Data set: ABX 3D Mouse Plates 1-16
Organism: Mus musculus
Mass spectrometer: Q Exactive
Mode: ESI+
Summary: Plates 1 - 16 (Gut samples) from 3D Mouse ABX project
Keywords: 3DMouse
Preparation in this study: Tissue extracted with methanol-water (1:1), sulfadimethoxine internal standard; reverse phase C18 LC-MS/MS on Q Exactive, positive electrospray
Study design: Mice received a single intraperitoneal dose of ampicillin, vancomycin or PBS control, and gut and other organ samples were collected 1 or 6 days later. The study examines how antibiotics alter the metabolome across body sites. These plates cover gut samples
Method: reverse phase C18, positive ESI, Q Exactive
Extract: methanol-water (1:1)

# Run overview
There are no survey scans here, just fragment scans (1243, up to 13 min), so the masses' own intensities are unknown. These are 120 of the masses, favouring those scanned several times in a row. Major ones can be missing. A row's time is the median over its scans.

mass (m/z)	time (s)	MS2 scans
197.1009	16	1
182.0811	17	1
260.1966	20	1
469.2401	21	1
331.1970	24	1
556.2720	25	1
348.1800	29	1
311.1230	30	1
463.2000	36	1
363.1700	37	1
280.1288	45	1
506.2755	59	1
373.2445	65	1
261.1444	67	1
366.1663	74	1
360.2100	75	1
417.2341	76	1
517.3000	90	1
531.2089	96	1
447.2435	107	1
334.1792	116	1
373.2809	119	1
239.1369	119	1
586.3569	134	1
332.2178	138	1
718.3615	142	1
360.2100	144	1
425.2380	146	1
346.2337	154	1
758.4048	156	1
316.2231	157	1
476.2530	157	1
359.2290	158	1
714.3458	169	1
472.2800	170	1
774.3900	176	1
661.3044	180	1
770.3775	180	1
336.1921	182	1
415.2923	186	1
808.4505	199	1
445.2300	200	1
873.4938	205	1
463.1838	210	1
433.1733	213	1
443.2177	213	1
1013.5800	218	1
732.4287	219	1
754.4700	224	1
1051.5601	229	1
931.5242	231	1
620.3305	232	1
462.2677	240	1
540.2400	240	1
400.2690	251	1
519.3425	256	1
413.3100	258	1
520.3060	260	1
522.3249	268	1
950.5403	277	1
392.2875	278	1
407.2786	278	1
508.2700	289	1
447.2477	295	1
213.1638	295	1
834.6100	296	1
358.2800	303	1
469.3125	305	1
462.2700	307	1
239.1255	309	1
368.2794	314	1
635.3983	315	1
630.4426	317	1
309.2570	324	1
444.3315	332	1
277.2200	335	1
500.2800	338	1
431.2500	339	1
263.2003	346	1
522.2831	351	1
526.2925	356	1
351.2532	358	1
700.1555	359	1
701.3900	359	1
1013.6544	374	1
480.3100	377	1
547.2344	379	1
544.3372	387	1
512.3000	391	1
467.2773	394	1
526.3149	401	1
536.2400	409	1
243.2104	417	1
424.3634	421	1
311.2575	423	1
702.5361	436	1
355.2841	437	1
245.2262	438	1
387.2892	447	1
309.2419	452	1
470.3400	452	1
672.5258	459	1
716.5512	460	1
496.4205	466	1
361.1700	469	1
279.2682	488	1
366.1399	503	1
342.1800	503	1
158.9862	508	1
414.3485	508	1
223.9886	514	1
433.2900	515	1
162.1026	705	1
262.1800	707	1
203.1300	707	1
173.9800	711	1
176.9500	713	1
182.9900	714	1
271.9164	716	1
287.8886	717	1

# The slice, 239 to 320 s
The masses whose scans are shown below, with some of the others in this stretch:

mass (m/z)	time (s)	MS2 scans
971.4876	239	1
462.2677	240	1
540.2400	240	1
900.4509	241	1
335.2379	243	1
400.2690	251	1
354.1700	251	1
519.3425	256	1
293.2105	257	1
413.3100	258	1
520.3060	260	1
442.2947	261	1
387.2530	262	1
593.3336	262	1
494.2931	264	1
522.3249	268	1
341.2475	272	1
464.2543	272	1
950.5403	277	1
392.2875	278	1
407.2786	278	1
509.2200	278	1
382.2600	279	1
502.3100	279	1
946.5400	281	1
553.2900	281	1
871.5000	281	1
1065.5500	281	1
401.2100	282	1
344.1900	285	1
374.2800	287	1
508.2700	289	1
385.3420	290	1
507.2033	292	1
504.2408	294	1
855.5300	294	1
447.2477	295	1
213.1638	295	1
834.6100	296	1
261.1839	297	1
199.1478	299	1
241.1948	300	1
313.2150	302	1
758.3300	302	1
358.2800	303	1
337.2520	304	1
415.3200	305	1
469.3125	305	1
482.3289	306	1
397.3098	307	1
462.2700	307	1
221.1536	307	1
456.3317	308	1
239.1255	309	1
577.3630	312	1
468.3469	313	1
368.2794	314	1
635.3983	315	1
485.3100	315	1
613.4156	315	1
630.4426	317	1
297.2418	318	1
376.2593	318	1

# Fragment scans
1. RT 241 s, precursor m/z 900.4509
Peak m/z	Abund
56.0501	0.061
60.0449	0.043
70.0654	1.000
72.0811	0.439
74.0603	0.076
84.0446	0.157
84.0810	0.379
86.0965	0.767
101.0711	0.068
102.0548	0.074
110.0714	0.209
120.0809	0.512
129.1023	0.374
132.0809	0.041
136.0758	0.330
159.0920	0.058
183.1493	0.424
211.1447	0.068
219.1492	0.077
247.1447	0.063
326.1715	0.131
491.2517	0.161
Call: Ion C47H62N7O11+, likely [M+H]+ of C47H61N7O11; structure open. Estimated probability 0.91.
Fragment ions:
- 56.0501 C3H6N+
- 60.0449 C2H6NO+
- 70.0654 C4H8N+
- 72.0811 C4H10N+
- 74.0603 C3H8NO+
- 84.0446 C4H6NO+
- 84.0810 C5H10N+
- 86.0965 C5H12N+
- 101.0711 C4H9N2O+
- 102.0548 C4H8NO2+
- 110.0714 C5H8N3+
- 120.0809 C8H10N+
- 132.0809 C9H10N+
- 136.0758 C8H10NO+
- 159.0920 C10H11N2+
- 183.1493 C10H19N2O+
- 211.1447 C11H19N2O2+
- 219.1492 C13H19N2O+
- 247.1447 C14H19N2O2+

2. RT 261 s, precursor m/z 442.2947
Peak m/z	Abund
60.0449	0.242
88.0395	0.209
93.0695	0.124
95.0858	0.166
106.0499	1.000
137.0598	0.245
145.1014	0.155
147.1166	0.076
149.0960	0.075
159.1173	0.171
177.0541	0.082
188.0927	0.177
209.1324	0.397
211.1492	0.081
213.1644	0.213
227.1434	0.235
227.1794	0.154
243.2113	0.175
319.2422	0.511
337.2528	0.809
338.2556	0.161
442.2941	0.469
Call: Ion C27H40NO4+, likely [M+H-2H2O]+ of C27H43NO6; structure open. Estimated probability 0.86. Likely class: Steroids and steroid derivatives.
Ranked candidates for C27H43NO6 [M+H-2H2O]+:
- CC(CCC(=O)NC(CO)C(=O)O)C1CCC2=C3CCC4CC(O)CCC4(C)C3CC(O)C21C (in silico): 0.15
- none of these: 0.85
Fragment ions:
- 60.0449 C2H6NO+
- 88.0395 C3H6NO2+
- 93.0695 C7H9+
- 95.0858 C7H11+
- 106.0499 C3H8NO3+
- 137.0598 C8H9O2+
- 145.1014 C11H13+
- 147.1166 C11H15+
- 149.0960 C10H13O+
- 159.1173 C12H15+
- 177.0541 C10H9O3+
- 188.0927 C8H14NO4+
- 209.1324 C16H17+
- 211.1492 C16H19+
- 213.1644 C16H21+
- 227.1434 C16H19O+
- 227.1794 C17H23+
- 243.2113 C18H27+
- 319.2422 C24H31+
- 337.2528 C24H33O+
- 442.2941 precursor

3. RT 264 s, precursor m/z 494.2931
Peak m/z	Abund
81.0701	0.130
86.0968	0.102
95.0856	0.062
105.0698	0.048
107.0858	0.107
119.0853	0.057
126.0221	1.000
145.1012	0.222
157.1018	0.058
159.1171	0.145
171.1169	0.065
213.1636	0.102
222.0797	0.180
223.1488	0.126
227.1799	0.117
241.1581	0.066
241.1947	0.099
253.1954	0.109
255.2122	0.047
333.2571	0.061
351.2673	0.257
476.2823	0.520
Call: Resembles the [M+H-2H2O]+ spectrum of Taurocholic acid (CC(CCC(=O)NCCS(=O)(=O)O)C1CCC2C3C(O)CC4CC(O)CCC4(C)C3CC(O)C12C, m/z 480.2778); the precursor differs by +CH2. That gives C27H44NO5S+. Treat the relationship as a lead only.
Fragment ions:
- 81.0701 C6H9+
- 95.0856 C7H11+
- 105.0698 C8H9+
- 107.0858 C8H11+
- 119.0853 C9H11+
- 126.0221 C2H8NO3S+
- 145.1012 C11H13+
- 157.1018 C12H13+
- 159.1171 C12H15+
- 171.1169 C13H15+
- 213.1636 C16H21+
- 222.0797 C8H16NO4S+
- 223.1488 C17H19+
- 227.1799 C17H23+
- 241.1581 C17H21O+
- 241.1947 C18H25+
- 333.2571 C25H33+
- 351.2673 C25H35O+
- 476.2823 C27H42NO4S+ (H2O lost)

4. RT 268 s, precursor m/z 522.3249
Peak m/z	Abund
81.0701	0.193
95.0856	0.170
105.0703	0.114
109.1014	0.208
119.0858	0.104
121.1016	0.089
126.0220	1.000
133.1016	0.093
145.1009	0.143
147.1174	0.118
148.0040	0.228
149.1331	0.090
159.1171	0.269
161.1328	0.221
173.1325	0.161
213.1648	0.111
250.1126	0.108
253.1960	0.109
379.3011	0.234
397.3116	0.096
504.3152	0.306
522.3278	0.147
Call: Level 3: related to the [M+H-2H2O]+ ion of taurohyocholic acid, CC(CCC(=O)NCCS(=O)(=O)O)C1CCC2C3C(O)C(O)C4CC(O)CCC4(C)C3CCC12C, with +C3H6 (+42.0470 Da). Ion formula C29H48NO5S+. The formula is firmer than the structure.
Fragment ions:
- 81.0701 C6H9+
- 95.0856 C7H11+
- 105.0703 C8H9+
- 109.1014 C8H13+
- 119.0858 C9H11+
- 121.1016 C9H13+
- 126.0220 C2H8NO3S+
- 133.1016 C10H13+
- 145.1009 C11H13+
- 147.1174 C11H15+
- 149.1331 C11H17+
- 159.1171 C12H15+
- 161.1328 C12H17+
- 173.1325 C13H17+
- 213.1648 C16H21+
- 379.3011 C27H39O+
- 397.3116 C27H41O2+
- 504.3152 C29H46NO4S+ (H2O lost)
- 522.3278 precursor

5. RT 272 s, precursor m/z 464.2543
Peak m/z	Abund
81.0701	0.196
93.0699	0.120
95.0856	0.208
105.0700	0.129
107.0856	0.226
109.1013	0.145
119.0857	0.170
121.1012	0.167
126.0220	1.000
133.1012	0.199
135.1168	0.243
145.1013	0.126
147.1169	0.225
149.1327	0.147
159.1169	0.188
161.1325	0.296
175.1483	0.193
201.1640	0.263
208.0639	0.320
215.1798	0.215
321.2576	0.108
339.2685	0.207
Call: Low-mass fragments fit 161.1325 C12H17+, 159.1169 C12H15+, 149.1327 C11H17+, 147.1169 C11H15+, 145.1013 C11H13+, 135.1168 C10H15+, 133.1012 C10H13+, 121.1012 C9H13+, 119.0857 C9H11+, 109.1013 C8H13+, 107.0856 C8H11+, 105.0700 C8H9+, 95.0856 C7H11+, 93.0699 C7H9+, 81.0701 C6H9+.

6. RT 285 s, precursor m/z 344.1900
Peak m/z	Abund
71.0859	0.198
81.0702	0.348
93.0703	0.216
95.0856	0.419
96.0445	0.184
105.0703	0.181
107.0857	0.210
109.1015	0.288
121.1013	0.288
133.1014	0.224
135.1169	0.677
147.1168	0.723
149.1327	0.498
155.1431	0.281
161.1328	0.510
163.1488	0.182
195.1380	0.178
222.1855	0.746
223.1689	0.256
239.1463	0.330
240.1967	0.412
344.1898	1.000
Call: Ion formula C17H30NO4S+; adduct and structure open. Estimated probability 0.91.
Fragment ions:
- 71.0859 C5H11+
- 81.0702 C6H9+
- 93.0703 C7H9+
- 95.0856 C7H11+
- 96.0445 C5H6NO+
- 105.0703 C8H9+
- 107.0857 C8H11+
- 109.1015 C8H13+
- 121.1013 C9H13+
- 133.1014 C10H13+
- 135.1169 C10H15+
- 147.1168 C11H15+
- 149.1327 C11H17+
- 155.1431 C10H19O+
- 161.1328 C12H17+
- 163.1488 C12H19+
- 195.1380 C12H19O2+
- 222.1855 C14H24NO+
- 223.1689 C14H23O2+
- 239.1463 C14H23OS+
- 240.1967 C14H26NO2+
- 344.1898 precursor

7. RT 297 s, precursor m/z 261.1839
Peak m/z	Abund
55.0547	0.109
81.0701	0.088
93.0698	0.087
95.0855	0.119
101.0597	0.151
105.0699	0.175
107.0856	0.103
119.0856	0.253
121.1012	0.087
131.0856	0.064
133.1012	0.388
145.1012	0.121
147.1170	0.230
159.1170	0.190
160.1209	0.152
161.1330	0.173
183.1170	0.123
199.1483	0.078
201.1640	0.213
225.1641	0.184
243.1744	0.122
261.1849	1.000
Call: Ion formula C17H25O2+; adduct and structure open. Estimated probability 1.00.
Fragment ions:
- 55.0547 C4H7+
- 81.0701 C6H9+
- 93.0698 C7H9+
- 95.0855 C7H11+
- 101.0597 C5H9O2+
- 105.0699 C8H9+
- 107.0856 C8H11+
- 119.0856 C9H11+
- 121.1012 C9H13+
- 131.0856 C10H11+
- 133.1012 C10H13+
- 145.1012 C11H13+
- 147.1170 C11H15+
- 159.1170 C12H15+
- 161.1330 C12H17+
- 183.1170 C14H15+
- 199.1483 C15H19+ (C2H6O2 lost)
- 201.1640 C15H21+ (C2H4O2 lost)
- 225.1641 C17H21+ (2 H2O lost)
- 243.1744 C17H23O+ (H2O lost)
- 261.1849 precursor

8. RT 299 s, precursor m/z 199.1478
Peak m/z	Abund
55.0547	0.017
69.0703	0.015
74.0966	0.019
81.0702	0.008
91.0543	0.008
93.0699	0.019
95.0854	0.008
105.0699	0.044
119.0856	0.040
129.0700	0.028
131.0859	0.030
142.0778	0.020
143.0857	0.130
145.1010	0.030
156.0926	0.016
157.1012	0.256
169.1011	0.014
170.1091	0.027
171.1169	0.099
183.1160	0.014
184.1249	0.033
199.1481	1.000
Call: Ion formula C15H19+; adduct and structure open. Estimated probability 1.00.
Fragment ions:
- 55.0547 C4H7+
- 69.0703 C5H9+
- 93.0699 C7H9+
- 105.0699 C8H9+ (C7H10 lost)
- 119.0856 C9H11+ (C6H8 lost)
- 129.0700 C10H9+ (C5H10 lost)
- 131.0859 C10H11+ (C5H8 lost)
- 143.0857 C11H11+ (C4H8 lost)
- 145.1010 C11H13+ (C4H6 lost)
- 157.1012 C12H13+ (C3H6 lost)
- 169.1011 C13H13+ (C2H6 lost)
- 170.1091 C13H14+•
- 171.1169 C13H15+ (C2H4 lost)
- 183.1160 C14H15+ (CH4 lost)
- 184.1249 C14H16+•
- 199.1481 precursor

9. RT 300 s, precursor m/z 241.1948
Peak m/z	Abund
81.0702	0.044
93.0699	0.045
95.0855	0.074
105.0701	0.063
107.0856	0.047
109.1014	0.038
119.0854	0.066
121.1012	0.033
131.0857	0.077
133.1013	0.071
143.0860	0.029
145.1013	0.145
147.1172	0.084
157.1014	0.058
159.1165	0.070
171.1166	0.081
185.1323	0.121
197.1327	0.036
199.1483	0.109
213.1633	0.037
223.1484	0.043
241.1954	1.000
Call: Ion C18H25+, likely [M+H-2H2O]+ of C18H28O2; structure open. Estimated probability 0.81.
Ranked candidates:
- 19 norandrosterone, CC12CCC3C4CCC(O)CC4CCC3C1CCC2=O as [M+H-2H2O]+: 0.26
- CC1=C2CCC3C4=C(CCC3C2CC1)CC(O)CC4 as [M+H-H2O]+: 0.08
- CC12CCC3C4=C(CCCC4)CCC3C1CCC2=O as [M+H-H2O]+: 0.03
- none of these: 0.63
Fragment ions:
- 81.0702 C6H9+
- 93.0699 C7H9+
- 95.0855 C7H11+
- 105.0701 C8H9+
- 107.0856 C8H11+
- 109.1014 C8H13+
- 119.0854 C9H11+
- 121.1012 C9H13+
- 131.0857 C10H11+
- 133.1013 C10H13+
- 143.0860 C11H11+ (C7H14 lost)
- 145.1013 C11H13+ (C7H12 lost)
- 147.1172 C11H15+ (C7H10 lost)
- 157.1014 C12H13+ (C6H12 lost)
- 159.1165 C12H15+ (C6H10 lost)
- 171.1166 C13H15+ (C5H10 lost)
- 185.1323 C14H17+ (C4H8 lost)
- 197.1327 C15H17+ (C3H8 lost)
- 199.1483 C15H19+ (C3H6 lost)
- 213.1633 C16H21+ (C2H4 lost)
- 241.1954 precursor

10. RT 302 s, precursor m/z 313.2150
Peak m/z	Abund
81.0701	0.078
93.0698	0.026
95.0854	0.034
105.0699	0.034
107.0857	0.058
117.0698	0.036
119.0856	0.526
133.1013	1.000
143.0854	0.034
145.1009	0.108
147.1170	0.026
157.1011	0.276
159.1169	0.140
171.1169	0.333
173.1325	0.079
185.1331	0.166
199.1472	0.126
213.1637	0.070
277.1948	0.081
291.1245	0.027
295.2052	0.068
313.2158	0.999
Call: Ion formula probably C21H29O2+. Estimated probability 0.81.
Fragment ions:
- 81.0701 C6H9+
- 107.0857 C8H11+
- 119.0856 C9H11+
- 133.1013 C10H13+
- 145.1009 C11H13+
- 157.1011 C12H13+
- 159.1169 C12H15+
- 171.1169 C13H15+
- 173.1325 C13H17+
- 185.1331 C14H17+
- 213.1637 C16H21+
- 277.1948 C21H25+ (2 H2O lost)
- 295.2052 C21H27O+ (H2O lost)
- 313.2158 precursor

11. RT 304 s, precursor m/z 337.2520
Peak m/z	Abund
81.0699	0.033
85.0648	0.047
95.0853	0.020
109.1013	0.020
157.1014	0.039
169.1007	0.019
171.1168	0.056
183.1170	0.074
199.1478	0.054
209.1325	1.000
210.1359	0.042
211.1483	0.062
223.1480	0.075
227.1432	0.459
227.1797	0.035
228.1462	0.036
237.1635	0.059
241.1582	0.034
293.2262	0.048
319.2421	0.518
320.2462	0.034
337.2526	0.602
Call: Ion formula probably C24H33O+. Estimated probability 0.84.
Fragment ions:
- 85.0648 C5H9O+
- 171.1168 C13H15+
- 183.1170 C14H15+
- 199.1478 C15H19+
- 209.1325 C16H17+
- 211.1483 C16H19+
- 223.1480 C17H19+
- 227.1432 C16H19O+
- 237.1635 C18H21+
- 293.2262 C22H29+ (C2H4O lost)
- 319.2421 C24H31+ (H2O lost)
- 337.2526 precursor

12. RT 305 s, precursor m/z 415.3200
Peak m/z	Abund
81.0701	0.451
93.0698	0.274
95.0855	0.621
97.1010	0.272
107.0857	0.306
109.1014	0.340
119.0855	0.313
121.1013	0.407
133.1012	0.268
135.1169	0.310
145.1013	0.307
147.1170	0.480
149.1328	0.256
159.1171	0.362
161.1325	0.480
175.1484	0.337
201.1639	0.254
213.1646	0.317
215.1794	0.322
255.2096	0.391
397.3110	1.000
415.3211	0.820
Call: Ion formula C27H43O3+; adduct and structure open. Estimated probability 1.00.
Fragment ions:
- 81.0701 C6H9+
- 93.0698 C7H9+
- 95.0855 C7H11+
- 97.1010 C7H13+
- 107.0857 C8H11+
- 109.1014 C8H13+
- 119.0855 C9H11+
- 121.1013 C9H13+
- 133.1012 C10H13+
- 135.1169 C10H15+
- 145.1013 C11H13+
- 147.1170 C11H15+
- 149.1328 C11H17+
- 159.1171 C12H15+
- 161.1325 C12H17+
- 175.1484 C13H19+
- 201.1639 C15H21+
- 213.1646 C16H21+
- 215.1794 C16H23+
- 397.3110 C27H41O2+ (H2O lost)
- 415.3211 precursor

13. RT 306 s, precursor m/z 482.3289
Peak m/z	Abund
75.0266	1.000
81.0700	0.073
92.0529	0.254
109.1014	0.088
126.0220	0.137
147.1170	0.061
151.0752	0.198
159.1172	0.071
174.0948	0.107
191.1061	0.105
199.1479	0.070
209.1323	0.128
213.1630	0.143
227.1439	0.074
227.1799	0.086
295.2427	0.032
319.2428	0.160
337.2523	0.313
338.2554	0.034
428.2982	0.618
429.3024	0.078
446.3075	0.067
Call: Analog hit: Met-CA | CSCCC(NC(=O)CCC(C)C1CCC2C3C(O)CC4CC(O)CCC4(C)C3CC(O)C12C)C(=O)O | [M+H]+ | delta -58.0055 | -C2H2O2. Ion C27H48NO4S+, neutral C27H47NO4S. Treat the relationship as a lead only.
Fragment ions:
- 75.0266 C3H7S+
- 92.0529 C3H10NS+
- 147.1170 C11H15+
- 159.1172 C12H15+
- 174.0948 C8H16NOS+
- 199.1479 C15H19+
- 209.1323 C16H17+
- 213.1630 C16H21+
- 227.1439 C16H19O+
- 227.1799 C17H23+
- 319.2428 C24H31+
- 337.2523 C24H33O+
- 428.2982 C27H42NOS+ (3 H2O lost)
- 446.3075 C27H44NO2S+ (2 H2O lost)

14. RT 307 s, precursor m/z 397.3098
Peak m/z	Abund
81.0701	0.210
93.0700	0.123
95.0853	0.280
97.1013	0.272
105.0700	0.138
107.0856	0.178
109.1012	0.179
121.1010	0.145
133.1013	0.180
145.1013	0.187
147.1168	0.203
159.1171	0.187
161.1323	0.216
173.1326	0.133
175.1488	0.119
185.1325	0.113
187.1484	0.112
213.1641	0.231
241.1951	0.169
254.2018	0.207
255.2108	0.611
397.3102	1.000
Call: Ion formula C27H41O2+; adduct and structure open. Estimated probability 1.00.
Fragment ions:
- 81.0701 C6H9+
- 93.0700 C7H9+
- 95.0853 C7H11+
- 97.1013 C7H13+
- 105.0700 C8H9+
- 107.0856 C8H11+
- 109.1012 C8H13+
- 121.1010 C9H13+
- 133.1013 C10H13+
- 145.1013 C11H13+
- 147.1168 C11H15+
- 159.1171 C12H15+
- 161.1323 C12H17+
- 173.1326 C13H17+
- 175.1488 C13H19+
- 185.1325 C14H17+
- 187.1484 C14H19+
- 213.1641 C16H21+
- 241.1951 C18H25+
- 255.2108 C19H27+
- 397.3102 precursor

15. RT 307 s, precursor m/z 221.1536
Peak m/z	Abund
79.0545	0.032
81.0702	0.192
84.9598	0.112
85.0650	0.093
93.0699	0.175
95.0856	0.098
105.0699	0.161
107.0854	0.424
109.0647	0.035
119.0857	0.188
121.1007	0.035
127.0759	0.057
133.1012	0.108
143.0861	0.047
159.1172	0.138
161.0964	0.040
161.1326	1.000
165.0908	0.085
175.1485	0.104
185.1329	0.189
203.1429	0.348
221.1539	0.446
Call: Ion formula C14H21O2+; adduct and structure open. Estimated probability 1.00.
Fragment ions:
- 81.0702 C6H9+
- 85.0650 C5H9O+
- 93.0699 C7H9+
- 95.0856 C7H11+
- 105.0699 C8H9+
- 107.0854 C8H11+
- 119.0857 C9H11+
- 127.0759 C7H11O2+ (C7H10 lost)
- 133.1012 C10H13+ (C4H8O2 lost)
- 143.0861 C11H11+
- 159.1172 C12H15+ (C2H6O2 lost)
- 161.1326 C12H17+ (C2H4O2 lost)
- 165.0908 C10H13O2+ (C4H8 lost)
- 175.1485 C13H19+ (CH2O2 lost)
- 185.1329 C14H17+ (2 H2O lost)
- 203.1429 C14H19O+ (H2O lost)
- 221.1539 precursor

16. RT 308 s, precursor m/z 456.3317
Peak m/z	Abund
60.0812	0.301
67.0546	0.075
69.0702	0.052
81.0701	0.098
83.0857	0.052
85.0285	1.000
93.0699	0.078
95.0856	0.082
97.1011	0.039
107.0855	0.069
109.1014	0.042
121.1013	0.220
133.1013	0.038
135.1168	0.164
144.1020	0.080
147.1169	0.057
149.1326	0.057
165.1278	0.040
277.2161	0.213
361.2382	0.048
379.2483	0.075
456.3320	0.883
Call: [M+H]+ of CAR 18:2;O2, C25H45NO6 (rule-based lipid annotation). Only the carbons, unsaturation and extra oxygens of the chain are known.
Fragment ions:
- 60.0812 C3H10N+
- 67.0546 C5H7+
- 69.0702 C5H9+
- 81.0701 C6H9+
- 83.0857 C6H11+
- 85.0285 C4H5O2+
- 93.0699 C7H9+
- 95.0856 C7H11+
- 107.0855 C8H11+
- 109.1014 C8H13+
- 121.1013 C9H13+
- 135.1168 C10H15+
- 144.1020 C7H14NO2+
- 147.1169 C11H15+
- 149.1326 C11H17+
- 277.2161 C18H29O2+
- 361.2382 C22H33O4+
- 379.2483 C22H35O5+
- 456.3320 precursor

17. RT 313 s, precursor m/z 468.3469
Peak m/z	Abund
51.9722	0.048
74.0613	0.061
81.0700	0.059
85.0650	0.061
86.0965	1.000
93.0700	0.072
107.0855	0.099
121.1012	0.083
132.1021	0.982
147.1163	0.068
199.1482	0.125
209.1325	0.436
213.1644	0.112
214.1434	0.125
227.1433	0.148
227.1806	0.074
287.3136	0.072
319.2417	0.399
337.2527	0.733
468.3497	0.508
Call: Level 3: related to the [M+H-2H2O]+ ion of Ile-HDCA, CCC(C)C(NC(=O)CCC(C)C1CCC2C3CC(O)C4CC(O)CCC4(C)C3CCC12C)C(=O)O, with -H2 (-2.0157 Da). That gives C30H46NO3+. Treat the relationship as a lead only.
Fragment ions:
- 81.0700 C6H9+
- 85.0650 C5H9O+
- 86.0965 C5H12N+
- 93.0700 C7H9+
- 107.0855 C8H11+
- 121.1012 C9H13+
- 132.1021 C6H14NO2+
- 147.1163 C11H15+
- 199.1482 C15H19+
- 209.1325 C16H17+
- 213.1644 C16H21+
- 214.1434 C11H20NO3+
- 319.2417 C24H31+
- 337.2527 C24H33O+
- 468.3497 precursor

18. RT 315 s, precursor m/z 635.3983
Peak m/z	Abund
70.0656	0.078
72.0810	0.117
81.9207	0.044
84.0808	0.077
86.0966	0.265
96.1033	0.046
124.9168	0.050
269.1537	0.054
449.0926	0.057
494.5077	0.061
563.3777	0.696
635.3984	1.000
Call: Low-mass fragments fit 86.0966 C5H12N+, 84.0808 C5H10N+, 72.0810 C4H10N+, 70.0656 C4H8N+. Possible markers: 86.0966 (leucine or isoleucine immonium).

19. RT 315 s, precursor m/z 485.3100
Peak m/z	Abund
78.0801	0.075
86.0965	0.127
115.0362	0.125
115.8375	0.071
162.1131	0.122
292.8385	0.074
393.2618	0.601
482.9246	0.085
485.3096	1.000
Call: Low-mass fragments fit 162.1131 C7H16NO3+, 86.0965 C5H12N+. Possible markers: 86.0965 (leucine or isoleucine immonium).

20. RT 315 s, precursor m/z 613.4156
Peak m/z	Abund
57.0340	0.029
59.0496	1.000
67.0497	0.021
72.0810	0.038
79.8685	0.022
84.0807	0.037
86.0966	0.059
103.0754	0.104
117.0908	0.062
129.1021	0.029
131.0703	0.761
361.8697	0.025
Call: Ion formula probably C30H61O12+. Another ion of the same compound would help confirm this. Estimated probability 0.77.
Fragment ions:
- 59.0496 C3H7O+
- 103.0754 C5H11O2+
- 117.0908 C6H13O2+
- 131.0703 C6H11O3+

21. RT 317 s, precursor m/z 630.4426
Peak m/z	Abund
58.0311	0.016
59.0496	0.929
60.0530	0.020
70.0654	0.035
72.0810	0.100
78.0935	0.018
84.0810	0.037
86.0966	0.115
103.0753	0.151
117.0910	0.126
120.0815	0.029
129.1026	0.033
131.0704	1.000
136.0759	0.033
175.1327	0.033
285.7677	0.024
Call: Ion formula probably C30H64NO12+. Estimated probability 0.57.
Ranked candidates for C30H60O12 [M+NH4]+:
- CC(O)COC(C)COC(C)COC(C)COC(C)COC(C)COC(C)COC(C)COC(C)COC(C)C(=O)O (in silico): 0.07
- CC(O)COC(C)COC(C)COC(C)COC(C)COC(C)COC(C)COC(C)COC(C)COCCC(=O)O: 0.04
- none of these: 0.89
Fragment ions:
- 59.0496 C3H7O+
- 103.0753 C5H11O2+
- 117.0910 C6H13O2+
- 131.0704 C6H11O3+

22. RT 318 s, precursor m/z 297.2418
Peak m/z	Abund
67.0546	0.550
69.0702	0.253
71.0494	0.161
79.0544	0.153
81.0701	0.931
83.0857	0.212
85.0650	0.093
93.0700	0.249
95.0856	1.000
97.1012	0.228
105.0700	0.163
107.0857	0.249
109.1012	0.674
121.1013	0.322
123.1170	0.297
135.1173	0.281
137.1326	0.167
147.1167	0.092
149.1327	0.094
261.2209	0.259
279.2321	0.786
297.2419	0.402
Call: A weak lead: FA 18:1;O2, C18H34O4, [M+H-H2O]+. Estimated probability 0.55.
Fragment ions:
- 67.0546 C5H7+
- 69.0702 C5H9+
- 71.0494 C4H7O+
- 79.0544 C6H7+
- 81.0701 C6H9+
- 83.0857 C6H11+
- 85.0650 C5H9O+
- 93.0700 C7H9+
- 95.0856 C7H11+
- 97.1012 C7H13+
- 105.0700 C8H9+
- 107.0857 C8H11+
- 109.1012 C8H13+
- 121.1013 C9H13+
- 123.1170 C9H15+
- 135.1173 C10H15+
- 137.1326 C10H17+
- 147.1167 C11H15+
- 149.1327 C11H17+
- 261.2209 C18H29O+ (2 H2O lost)
- 279.2321 C18H31O2+ (H2O lost)
- 297.2419 precursor

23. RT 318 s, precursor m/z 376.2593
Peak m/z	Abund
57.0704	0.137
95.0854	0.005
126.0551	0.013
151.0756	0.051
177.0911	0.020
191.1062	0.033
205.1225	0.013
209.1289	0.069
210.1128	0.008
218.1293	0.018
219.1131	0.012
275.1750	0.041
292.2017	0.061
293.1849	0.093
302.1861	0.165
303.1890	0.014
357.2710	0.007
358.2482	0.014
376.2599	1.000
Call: [M+H]+ of C21H33N3O3, probably CC(C)(C)C(=O)Nc1cc(NC(=O)C(C)(C)C)cc(NC(=O)C(C)(C)C)c1. Estimated probability 0.73.
Ranked candidates for C21H33N3O3 [M+H]+:
- CC(C)(C)C(=O)Nc1cc(NC(=O)C(C)(C)C)cc(NC(=O)C(C)(C)C)c1: 0.73
- none of these: 0.27
Fragment ions:
- 57.0704 C4H9+ (*C(C)(C)C)
- 126.0551 C6H8NO2+
- 151.0756 C9H11O2+
- 177.0911 C11H13O2+
- 191.1062 C12H15O2+
- 205.1225 C13H17O2+
- 209.1289 C11H17N2O2+
- 210.1128 C11H16NO3+
- 218.1293 C12H16N3O+
- 219.1131 C12H15N2O2+
- 275.1750 C16H23N2O2+ (*c1cc(NC(=O)C(C)(C)C)cc(NC(=O)C(C)(C)C)c1)
- 292.2017 C16H26N3O2+ (*Nc1cc(NC(=O)C(C)(C)C)cc(NC(=O)C(C)(C)C)c1)
- 302.1861 C17H24N3O2+ (C4H10O lost)
- 358.2482 C21H32N3O2+ (H2O lost)
- 376.2599 precursor

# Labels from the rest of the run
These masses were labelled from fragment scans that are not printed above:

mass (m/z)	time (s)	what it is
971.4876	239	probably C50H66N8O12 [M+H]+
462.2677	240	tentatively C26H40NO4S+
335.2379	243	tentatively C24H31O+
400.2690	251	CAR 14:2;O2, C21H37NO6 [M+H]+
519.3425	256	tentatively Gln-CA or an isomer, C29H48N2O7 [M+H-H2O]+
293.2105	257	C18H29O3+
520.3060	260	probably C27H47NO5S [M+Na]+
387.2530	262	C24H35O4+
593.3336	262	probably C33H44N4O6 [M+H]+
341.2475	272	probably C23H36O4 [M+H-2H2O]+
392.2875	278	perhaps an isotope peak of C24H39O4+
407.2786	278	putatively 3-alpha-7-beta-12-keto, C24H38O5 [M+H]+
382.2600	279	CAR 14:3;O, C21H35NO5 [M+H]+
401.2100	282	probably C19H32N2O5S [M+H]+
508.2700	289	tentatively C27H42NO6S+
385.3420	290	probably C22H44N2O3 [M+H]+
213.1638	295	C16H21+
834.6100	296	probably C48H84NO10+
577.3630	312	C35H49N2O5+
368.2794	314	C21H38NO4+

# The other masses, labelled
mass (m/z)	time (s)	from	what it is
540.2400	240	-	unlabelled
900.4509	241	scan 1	probably C47H61N7O11 [M+H]+
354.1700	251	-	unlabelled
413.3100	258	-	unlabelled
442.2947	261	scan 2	probably C27H43NO6 [M+H-2H2O]+
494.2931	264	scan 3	C27H44NO5S+
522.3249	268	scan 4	C29H48NO5S+
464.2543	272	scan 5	unlabelled
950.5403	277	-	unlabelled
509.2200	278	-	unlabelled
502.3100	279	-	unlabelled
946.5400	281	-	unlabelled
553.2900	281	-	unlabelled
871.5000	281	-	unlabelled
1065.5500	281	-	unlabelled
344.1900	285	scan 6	C17H30NO4S+
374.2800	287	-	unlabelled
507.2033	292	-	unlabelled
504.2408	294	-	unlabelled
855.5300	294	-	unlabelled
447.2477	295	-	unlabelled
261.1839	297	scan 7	C17H25O2+
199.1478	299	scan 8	C15H19+
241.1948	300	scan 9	probably C18H28O2 [M+H-2H2O]+
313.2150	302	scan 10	tentatively C21H29O2+
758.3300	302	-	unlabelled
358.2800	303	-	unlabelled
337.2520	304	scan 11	tentatively C24H33O+
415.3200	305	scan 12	C27H43O3+
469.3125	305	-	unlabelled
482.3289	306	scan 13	probably C27H47NO4S [M+H]+
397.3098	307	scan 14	C27H41O2+
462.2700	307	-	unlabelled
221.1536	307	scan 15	C14H21O2+
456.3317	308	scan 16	CAR 18:2;O2, C25H45NO6 [M+H]+
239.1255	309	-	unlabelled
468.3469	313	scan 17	C30H46NO3+
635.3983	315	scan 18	unlabelled
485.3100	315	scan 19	unlabelled
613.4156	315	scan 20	tentatively C30H61O12+
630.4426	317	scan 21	tentatively C30H64NO12+
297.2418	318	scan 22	tentatively FA 18:1;O2, C18H34O4 [M+H-H2O]+
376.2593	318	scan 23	likely CC(C)(C)C(=O)Nc1cc(NC(=O)C(C)(C)C)cc(NC(=O)C(C)(C)C)c1, C21H33N3O3 [M+H]+, usually a lab contaminant